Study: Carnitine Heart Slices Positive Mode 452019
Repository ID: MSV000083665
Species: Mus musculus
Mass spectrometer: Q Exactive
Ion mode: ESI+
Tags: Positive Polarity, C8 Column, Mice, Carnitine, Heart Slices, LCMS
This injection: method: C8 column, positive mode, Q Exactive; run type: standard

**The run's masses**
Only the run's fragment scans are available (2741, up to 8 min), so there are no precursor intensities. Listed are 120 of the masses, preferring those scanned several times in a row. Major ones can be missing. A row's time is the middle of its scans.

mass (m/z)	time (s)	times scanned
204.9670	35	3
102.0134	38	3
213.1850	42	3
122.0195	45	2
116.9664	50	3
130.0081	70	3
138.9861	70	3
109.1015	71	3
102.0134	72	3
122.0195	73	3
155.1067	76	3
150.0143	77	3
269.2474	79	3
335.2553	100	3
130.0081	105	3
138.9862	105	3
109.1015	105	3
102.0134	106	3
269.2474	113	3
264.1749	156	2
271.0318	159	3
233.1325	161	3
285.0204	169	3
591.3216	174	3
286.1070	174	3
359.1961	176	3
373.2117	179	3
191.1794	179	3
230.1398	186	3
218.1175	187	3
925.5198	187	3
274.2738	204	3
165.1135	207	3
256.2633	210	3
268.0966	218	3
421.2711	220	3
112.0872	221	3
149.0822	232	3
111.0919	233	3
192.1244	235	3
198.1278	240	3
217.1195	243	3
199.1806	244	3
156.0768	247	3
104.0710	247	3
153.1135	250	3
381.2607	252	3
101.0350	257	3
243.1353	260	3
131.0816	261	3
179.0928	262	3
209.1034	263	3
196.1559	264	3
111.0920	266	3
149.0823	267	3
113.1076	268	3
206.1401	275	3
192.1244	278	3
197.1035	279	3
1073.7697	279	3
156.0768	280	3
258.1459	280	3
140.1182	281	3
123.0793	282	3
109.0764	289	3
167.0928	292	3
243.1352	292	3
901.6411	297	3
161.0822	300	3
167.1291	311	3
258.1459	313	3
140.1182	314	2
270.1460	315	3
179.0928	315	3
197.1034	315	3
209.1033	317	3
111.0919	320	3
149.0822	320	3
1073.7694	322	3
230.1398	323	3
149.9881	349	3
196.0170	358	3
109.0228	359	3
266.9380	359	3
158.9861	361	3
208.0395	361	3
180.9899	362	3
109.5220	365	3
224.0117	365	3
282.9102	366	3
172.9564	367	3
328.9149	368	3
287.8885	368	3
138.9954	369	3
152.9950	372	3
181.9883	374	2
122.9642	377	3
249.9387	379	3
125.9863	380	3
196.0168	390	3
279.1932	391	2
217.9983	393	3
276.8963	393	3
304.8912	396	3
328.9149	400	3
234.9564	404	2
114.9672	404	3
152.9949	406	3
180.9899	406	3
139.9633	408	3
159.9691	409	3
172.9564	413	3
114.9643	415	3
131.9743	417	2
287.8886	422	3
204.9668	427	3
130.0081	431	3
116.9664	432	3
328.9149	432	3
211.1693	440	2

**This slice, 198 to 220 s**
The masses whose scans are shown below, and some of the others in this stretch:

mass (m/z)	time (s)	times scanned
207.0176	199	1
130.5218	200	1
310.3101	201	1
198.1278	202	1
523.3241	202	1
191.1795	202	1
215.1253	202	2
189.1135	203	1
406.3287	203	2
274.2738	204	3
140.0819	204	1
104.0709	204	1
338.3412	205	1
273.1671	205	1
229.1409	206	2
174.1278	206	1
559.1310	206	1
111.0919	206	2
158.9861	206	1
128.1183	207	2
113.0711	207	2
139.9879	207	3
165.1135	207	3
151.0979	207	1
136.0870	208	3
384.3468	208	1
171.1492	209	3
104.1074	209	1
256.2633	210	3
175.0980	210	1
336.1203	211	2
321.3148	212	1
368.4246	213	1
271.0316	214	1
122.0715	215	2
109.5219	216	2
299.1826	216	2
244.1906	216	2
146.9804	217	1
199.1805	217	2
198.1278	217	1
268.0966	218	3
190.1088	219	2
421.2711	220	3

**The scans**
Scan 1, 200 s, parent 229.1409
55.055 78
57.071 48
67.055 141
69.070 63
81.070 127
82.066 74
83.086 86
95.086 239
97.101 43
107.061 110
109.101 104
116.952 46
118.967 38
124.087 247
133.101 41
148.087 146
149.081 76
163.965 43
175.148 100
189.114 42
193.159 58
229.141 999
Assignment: Ion C10H22NaO4+, likely [M+Na]+ of C10H22O4; structure open. Another ion of the same compound would help confirm this. Estimated probability 0.76.
Peaks: 55.055 C4H7+ | 57.071 C4H9+ | 67.055 C5H7+ | 69.070 C5H9+ | 81.070 C6H9+ | 83.086 C6H11+ | 95.086 C7H11+ | 97.101 C7H13+ | 109.101 C8H13+ | 133.101 C10H13+ | 149.081 C6H13O4+ | 229.141 C10H22NaO4+ precursor

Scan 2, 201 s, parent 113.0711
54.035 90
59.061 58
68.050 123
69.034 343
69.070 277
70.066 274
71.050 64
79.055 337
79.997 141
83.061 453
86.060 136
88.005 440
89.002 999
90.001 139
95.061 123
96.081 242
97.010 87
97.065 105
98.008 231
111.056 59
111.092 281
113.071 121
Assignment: The ion is C5H9N2O+.

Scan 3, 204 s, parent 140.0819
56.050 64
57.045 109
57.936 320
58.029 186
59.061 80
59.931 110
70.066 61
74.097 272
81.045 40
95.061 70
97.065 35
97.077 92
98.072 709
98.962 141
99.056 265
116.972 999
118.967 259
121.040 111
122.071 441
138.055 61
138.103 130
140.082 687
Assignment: Ion C6H10N3O+, likely [M+H]+ of C6H9N3O; structure open.

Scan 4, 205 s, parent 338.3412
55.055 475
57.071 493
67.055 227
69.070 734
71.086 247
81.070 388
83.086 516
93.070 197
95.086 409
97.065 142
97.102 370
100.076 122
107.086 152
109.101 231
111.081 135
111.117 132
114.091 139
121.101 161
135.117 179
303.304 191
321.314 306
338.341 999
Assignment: A weak lead: FA 22:1 amide, C22H43NO, [M+H]+. Estimated probability 0.58.
Peaks: 55.055 C4H7+ | 57.071 C4H9+ | 67.055 C5H7+ | 69.070 C5H9+ | 71.086 C5H11+ | 81.070 C6H9+ | 83.086 C6H11+ | 93.070 C7H9+ | 95.086 C7H11+ | 97.065 C6H9O+ | 97.102 C7H13+ | 100.076 C5H10NO+ | 107.086 C8H11+ | 109.101 C8H13+ | 111.081 C7H11O+ | 111.117 C8H15+ | 114.091 C6H12NO+ | 121.101 C9H13+ | 135.117 C10H15+ | 303.304 C22H39+ | 338.341 C22H44NO+ precursor

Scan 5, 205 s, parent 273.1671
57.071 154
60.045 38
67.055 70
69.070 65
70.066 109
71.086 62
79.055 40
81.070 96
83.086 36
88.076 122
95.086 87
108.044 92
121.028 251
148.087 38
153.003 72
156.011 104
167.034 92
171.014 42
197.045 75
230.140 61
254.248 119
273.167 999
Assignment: Fragments with one fitting formula: 148.087 C8H10N3+, 108.044 C6H6NO+, 95.086 C7H11+, 88.076 C4H10NO+, 83.086 C6H11+, 81.070 C6H9+, 79.055 C6H7+, 71.086 C5H11+, 69.070 C5H9+, 60.045 C2H6NO+. No confident formula. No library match.

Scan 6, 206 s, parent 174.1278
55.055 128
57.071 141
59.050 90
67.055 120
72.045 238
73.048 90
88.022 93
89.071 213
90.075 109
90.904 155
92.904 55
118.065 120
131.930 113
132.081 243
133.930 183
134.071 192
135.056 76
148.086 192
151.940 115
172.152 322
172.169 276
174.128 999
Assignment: Best ion formula, uncertain: C12H16N+.

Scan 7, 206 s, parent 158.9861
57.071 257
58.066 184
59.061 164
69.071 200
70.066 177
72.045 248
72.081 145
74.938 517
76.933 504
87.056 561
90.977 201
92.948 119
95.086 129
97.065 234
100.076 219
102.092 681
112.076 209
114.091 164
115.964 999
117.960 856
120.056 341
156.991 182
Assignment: Likely inorganic or metal-containing ion. A better scan would help confirm this. Estimated probability 0.78.

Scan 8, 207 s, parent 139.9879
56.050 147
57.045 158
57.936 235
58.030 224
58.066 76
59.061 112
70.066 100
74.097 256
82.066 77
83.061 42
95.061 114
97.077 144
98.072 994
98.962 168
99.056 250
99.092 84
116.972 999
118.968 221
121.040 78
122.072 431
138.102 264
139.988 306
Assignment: No confident formula. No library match.

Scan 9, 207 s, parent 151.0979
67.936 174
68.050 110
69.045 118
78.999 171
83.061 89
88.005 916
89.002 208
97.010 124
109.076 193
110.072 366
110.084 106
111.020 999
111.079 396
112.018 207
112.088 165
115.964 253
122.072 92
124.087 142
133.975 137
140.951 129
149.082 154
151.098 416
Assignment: The ion is C7H11N4+. Some main peaks are unassigned, so the spectrum may be mixed.

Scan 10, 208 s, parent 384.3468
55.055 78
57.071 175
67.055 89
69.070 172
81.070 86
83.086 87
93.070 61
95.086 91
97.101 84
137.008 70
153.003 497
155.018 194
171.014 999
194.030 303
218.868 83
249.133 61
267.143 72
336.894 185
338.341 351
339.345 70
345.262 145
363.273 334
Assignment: Best ion formula, uncertain: C23H46NO3+. Some main peaks are unassigned, so the spectrum may be mixed.

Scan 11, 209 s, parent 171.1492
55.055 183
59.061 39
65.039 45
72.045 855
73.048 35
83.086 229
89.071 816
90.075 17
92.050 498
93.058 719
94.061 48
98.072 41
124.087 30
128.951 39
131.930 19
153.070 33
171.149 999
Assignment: Ion C9H19N2O+, likely [M+H]+ of C9H18N2O; structure open. Estimated probability 0.90.
Peaks: 55.055 C4H7+ | 59.061 C2H7N2+ | 65.039 C5H5+ | 72.045 C3H6NO+ | 83.086 C6H11+ | 89.071 C3H9N2O+ | 92.050 C6H6N+ | 93.058 C6H7N+• | 171.149 C9H19N2O+ precursor
Chance of each structure for C9H18N2O [M+H]+: 36% 3-Cyclohexyl-1,1-dimethylurea, CN(C)C(=O)NC1CCCCC1 | 64% other

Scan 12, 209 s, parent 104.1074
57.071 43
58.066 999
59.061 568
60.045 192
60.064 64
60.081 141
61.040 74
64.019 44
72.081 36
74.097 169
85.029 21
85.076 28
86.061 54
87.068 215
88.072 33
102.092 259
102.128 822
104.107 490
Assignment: Best ion formula, uncertain: C5H14NO+.

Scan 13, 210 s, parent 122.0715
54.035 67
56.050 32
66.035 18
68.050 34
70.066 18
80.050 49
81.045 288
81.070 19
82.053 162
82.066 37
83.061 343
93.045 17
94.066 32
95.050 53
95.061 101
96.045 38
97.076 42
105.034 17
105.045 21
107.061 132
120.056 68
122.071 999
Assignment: The ion is C6H8N3+. Estimated probability 0.99.
Peaks: 54.035 C3H4N+ | 56.050 C3H6N+ | 66.035 C4H4N+ | 68.050 C4H6N+ | 80.050 C5H6N+ | 81.045 C4H5N2+ | 82.066 C5H8N+ | 83.061 C4H7N2+ | 93.045 C5H5N2+ | 95.061 C5H7N2+ | 105.045 C6H5N2+ | 122.071 C6H8N3+ precursor

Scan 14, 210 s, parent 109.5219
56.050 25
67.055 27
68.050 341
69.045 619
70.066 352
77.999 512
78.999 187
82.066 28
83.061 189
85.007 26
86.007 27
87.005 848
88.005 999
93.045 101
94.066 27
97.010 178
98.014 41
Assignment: No confident formula. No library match.

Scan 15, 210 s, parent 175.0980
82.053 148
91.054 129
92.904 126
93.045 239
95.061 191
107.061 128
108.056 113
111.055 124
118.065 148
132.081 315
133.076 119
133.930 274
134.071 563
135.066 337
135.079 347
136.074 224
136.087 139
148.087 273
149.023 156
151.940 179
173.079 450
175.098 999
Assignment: The ion is C9H11N4+. A better scan would help confirm this. Estimated probability 0.93.
Peaks: 91.054 C7H7+ | 93.045 C5H5N2+ | 95.061 C5H7N2+ | 107.061 C6H7N2+ | 108.056 C5H6N3+ | 118.065 C8H8N+ | 133.076 C8H9N2+ | 134.071 C7H8N3+ | 135.066 C6H7N4+ | 135.079 C7H9N3+• | 136.074 C6H8N4+• | 136.087 C7H10N3+ | 148.087 C8H10N3+ | 175.098 C9H11N4+ precursor

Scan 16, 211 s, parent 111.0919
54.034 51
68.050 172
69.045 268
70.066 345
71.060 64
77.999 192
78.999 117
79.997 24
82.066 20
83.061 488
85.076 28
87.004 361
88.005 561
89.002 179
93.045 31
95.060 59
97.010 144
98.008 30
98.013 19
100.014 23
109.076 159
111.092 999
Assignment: The ion is C6H11N2+.

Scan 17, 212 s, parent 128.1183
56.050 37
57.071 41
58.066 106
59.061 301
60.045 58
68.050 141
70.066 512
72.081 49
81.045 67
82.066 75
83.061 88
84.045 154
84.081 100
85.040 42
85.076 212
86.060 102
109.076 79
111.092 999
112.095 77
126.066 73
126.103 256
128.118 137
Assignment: The ion is C6H14N3+. Estimated probability 0.99.
Peaks: 57.071 C4H9+ | 58.066 C3H8N+ | 59.061 C2H7N2+ | 68.050 C4H6N+ | 70.066 C4H8N+ | 72.081 C4H10N+ | 82.066 C5H8N+ | 83.061 C4H7N2+ | 84.081 C5H10N+ | 85.076 C4H9N2+ | 111.092 C6H11N2+ | 128.118 C6H14N3+ precursor

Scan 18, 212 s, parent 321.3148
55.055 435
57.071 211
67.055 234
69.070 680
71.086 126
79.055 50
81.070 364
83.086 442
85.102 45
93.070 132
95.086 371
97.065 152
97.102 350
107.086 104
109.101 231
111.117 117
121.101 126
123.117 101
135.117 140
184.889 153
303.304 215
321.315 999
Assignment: Ion C22H41O+, likely [M+H-H2O]+ of C22H42O2; structure open. Estimated probability 0.85.
Peaks: 55.055 C4H7+ | 57.071 C4H9+ | 67.055 C5H7+ | 69.070 C5H9+ | 71.086 C5H11+ | 79.055 C6H7+ | 81.070 C6H9+ | 83.086 C6H11+ | 85.102 C6H13+ | 93.070 C7H9+ | 95.086 C7H11+ | 97.065 C6H9O+ | 97.102 C7H13+ | 107.086 C8H11+ | 109.101 C8H13+ | 111.117 C8H15+ | 121.101 C9H13+ | 123.117 C9H15+ | 135.117 C10H15+ | 303.304 C22H39+ | 321.315 C22H41O+ precursor

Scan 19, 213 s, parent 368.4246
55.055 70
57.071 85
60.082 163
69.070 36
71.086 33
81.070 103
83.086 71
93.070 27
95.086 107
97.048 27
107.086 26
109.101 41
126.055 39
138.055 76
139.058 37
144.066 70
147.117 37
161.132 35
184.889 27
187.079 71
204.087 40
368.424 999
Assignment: Best ion formula, uncertain: C25H54N+.

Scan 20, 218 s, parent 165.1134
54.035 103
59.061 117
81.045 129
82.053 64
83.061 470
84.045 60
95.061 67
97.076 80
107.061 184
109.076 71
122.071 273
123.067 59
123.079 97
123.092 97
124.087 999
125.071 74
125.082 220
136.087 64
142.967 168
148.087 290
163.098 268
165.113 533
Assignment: The ion is C8H13N4+. Estimated probability 1.00.
Peaks: 54.035 C3H4N+ | 59.061 C2H7N2+ | 81.045 C4H5N2+ | 83.061 C4H7N2+ | 95.061 C5H7N2+ | 97.076 C5H9N2+ | 107.061 C6H7N2+ | 109.076 C6H9N2+ | 122.071 C6H8N3+ | 123.067 C5H7N4+ | 123.092 C7H11N2+ | 124.087 C6H10N3+ | 125.082 C5H9N4+ | 136.087 C7H10N3+ | 148.087 C8H10N3+ | 165.113 C8H13N4+ precursor

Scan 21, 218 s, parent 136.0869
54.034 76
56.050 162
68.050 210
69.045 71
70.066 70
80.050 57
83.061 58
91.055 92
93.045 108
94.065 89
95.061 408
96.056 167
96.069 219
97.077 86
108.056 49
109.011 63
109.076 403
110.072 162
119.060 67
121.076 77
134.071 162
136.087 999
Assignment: The ion is C7H10N3+. Estimated probability 1.00.
Peaks: 54.034 C3H4N+ | 56.050 C3H6N+ | 68.050 C4H6N+ | 69.045 C3H5N2+ | 70.066 C4H8N+ | 80.050 C5H6N+ | 83.061 C4H7N2+ | 93.045 C5H5N2+ | 94.065 C6H8N+ | 95.061 C5H7N2+ | 96.056 C4H6N3+ | 97.077 C5H9N2+ | 108.056 C5H6N3+ | 109.076 C6H9N2+ | 110.072 C5H8N3+ | 119.060 C7H7N2+ | 136.087 C7H10N3+ precursor

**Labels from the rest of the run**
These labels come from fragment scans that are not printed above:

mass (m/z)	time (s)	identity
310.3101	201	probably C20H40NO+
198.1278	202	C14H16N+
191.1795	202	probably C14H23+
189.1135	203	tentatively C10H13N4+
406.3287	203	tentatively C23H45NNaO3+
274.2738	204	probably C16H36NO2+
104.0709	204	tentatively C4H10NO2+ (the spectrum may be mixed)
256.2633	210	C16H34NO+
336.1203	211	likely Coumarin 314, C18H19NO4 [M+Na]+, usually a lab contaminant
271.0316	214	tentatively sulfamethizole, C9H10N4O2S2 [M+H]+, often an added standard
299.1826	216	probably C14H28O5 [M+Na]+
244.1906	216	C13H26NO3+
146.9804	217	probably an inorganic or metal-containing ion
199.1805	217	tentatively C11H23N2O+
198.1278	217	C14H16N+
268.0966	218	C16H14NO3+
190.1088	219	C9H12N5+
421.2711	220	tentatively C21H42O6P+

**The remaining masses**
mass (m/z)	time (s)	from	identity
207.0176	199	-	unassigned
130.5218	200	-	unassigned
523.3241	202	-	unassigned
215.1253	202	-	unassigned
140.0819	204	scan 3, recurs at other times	probably C6H9N3O [M+H]+ (perhaps background, or a peak's tail)
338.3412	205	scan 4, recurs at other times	tentatively FA 22:1 amide, C22H43NO [M+H]+, usually a lab contaminant (perhaps background, or a peak's tail)
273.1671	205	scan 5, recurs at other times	unassigned (perhaps background, or a peak's tail)
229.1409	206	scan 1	probably C10H22O4 [M+Na]+
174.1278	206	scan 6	tentatively C12H16N+
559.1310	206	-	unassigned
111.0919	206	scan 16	probably C6H11N2+
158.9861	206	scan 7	probably an inorganic or metal-containing ion
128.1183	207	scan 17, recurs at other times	C6H14N3+ (perhaps background, or a peak's tail)
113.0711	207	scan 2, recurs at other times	probably C5H9N2O+ (perhaps background, or a peak's tail)
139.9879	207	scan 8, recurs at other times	unassigned (perhaps background, or a peak's tail)
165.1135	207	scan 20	C8H13N4+
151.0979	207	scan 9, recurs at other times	probably C7H11N4+ (the spectrum may be mixed) (perhaps background, or a peak's tail)
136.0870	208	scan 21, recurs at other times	C7H10N3+ (perhaps background, or a peak's tail)
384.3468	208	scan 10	tentatively C23H46NO3+ (the spectrum may be mixed)
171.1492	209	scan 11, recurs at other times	probably C9H18N2O [M+H]+ (perhaps background, or a peak's tail)
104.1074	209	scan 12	tentatively C5H14NO+
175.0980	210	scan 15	probably C9H11N4+
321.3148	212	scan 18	probably C22H42O2 [M+H-H2O]+
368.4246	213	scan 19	tentatively C25H54N+
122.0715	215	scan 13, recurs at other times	C6H8N3+ (perhaps background, or a peak's tail)
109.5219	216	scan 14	unassigned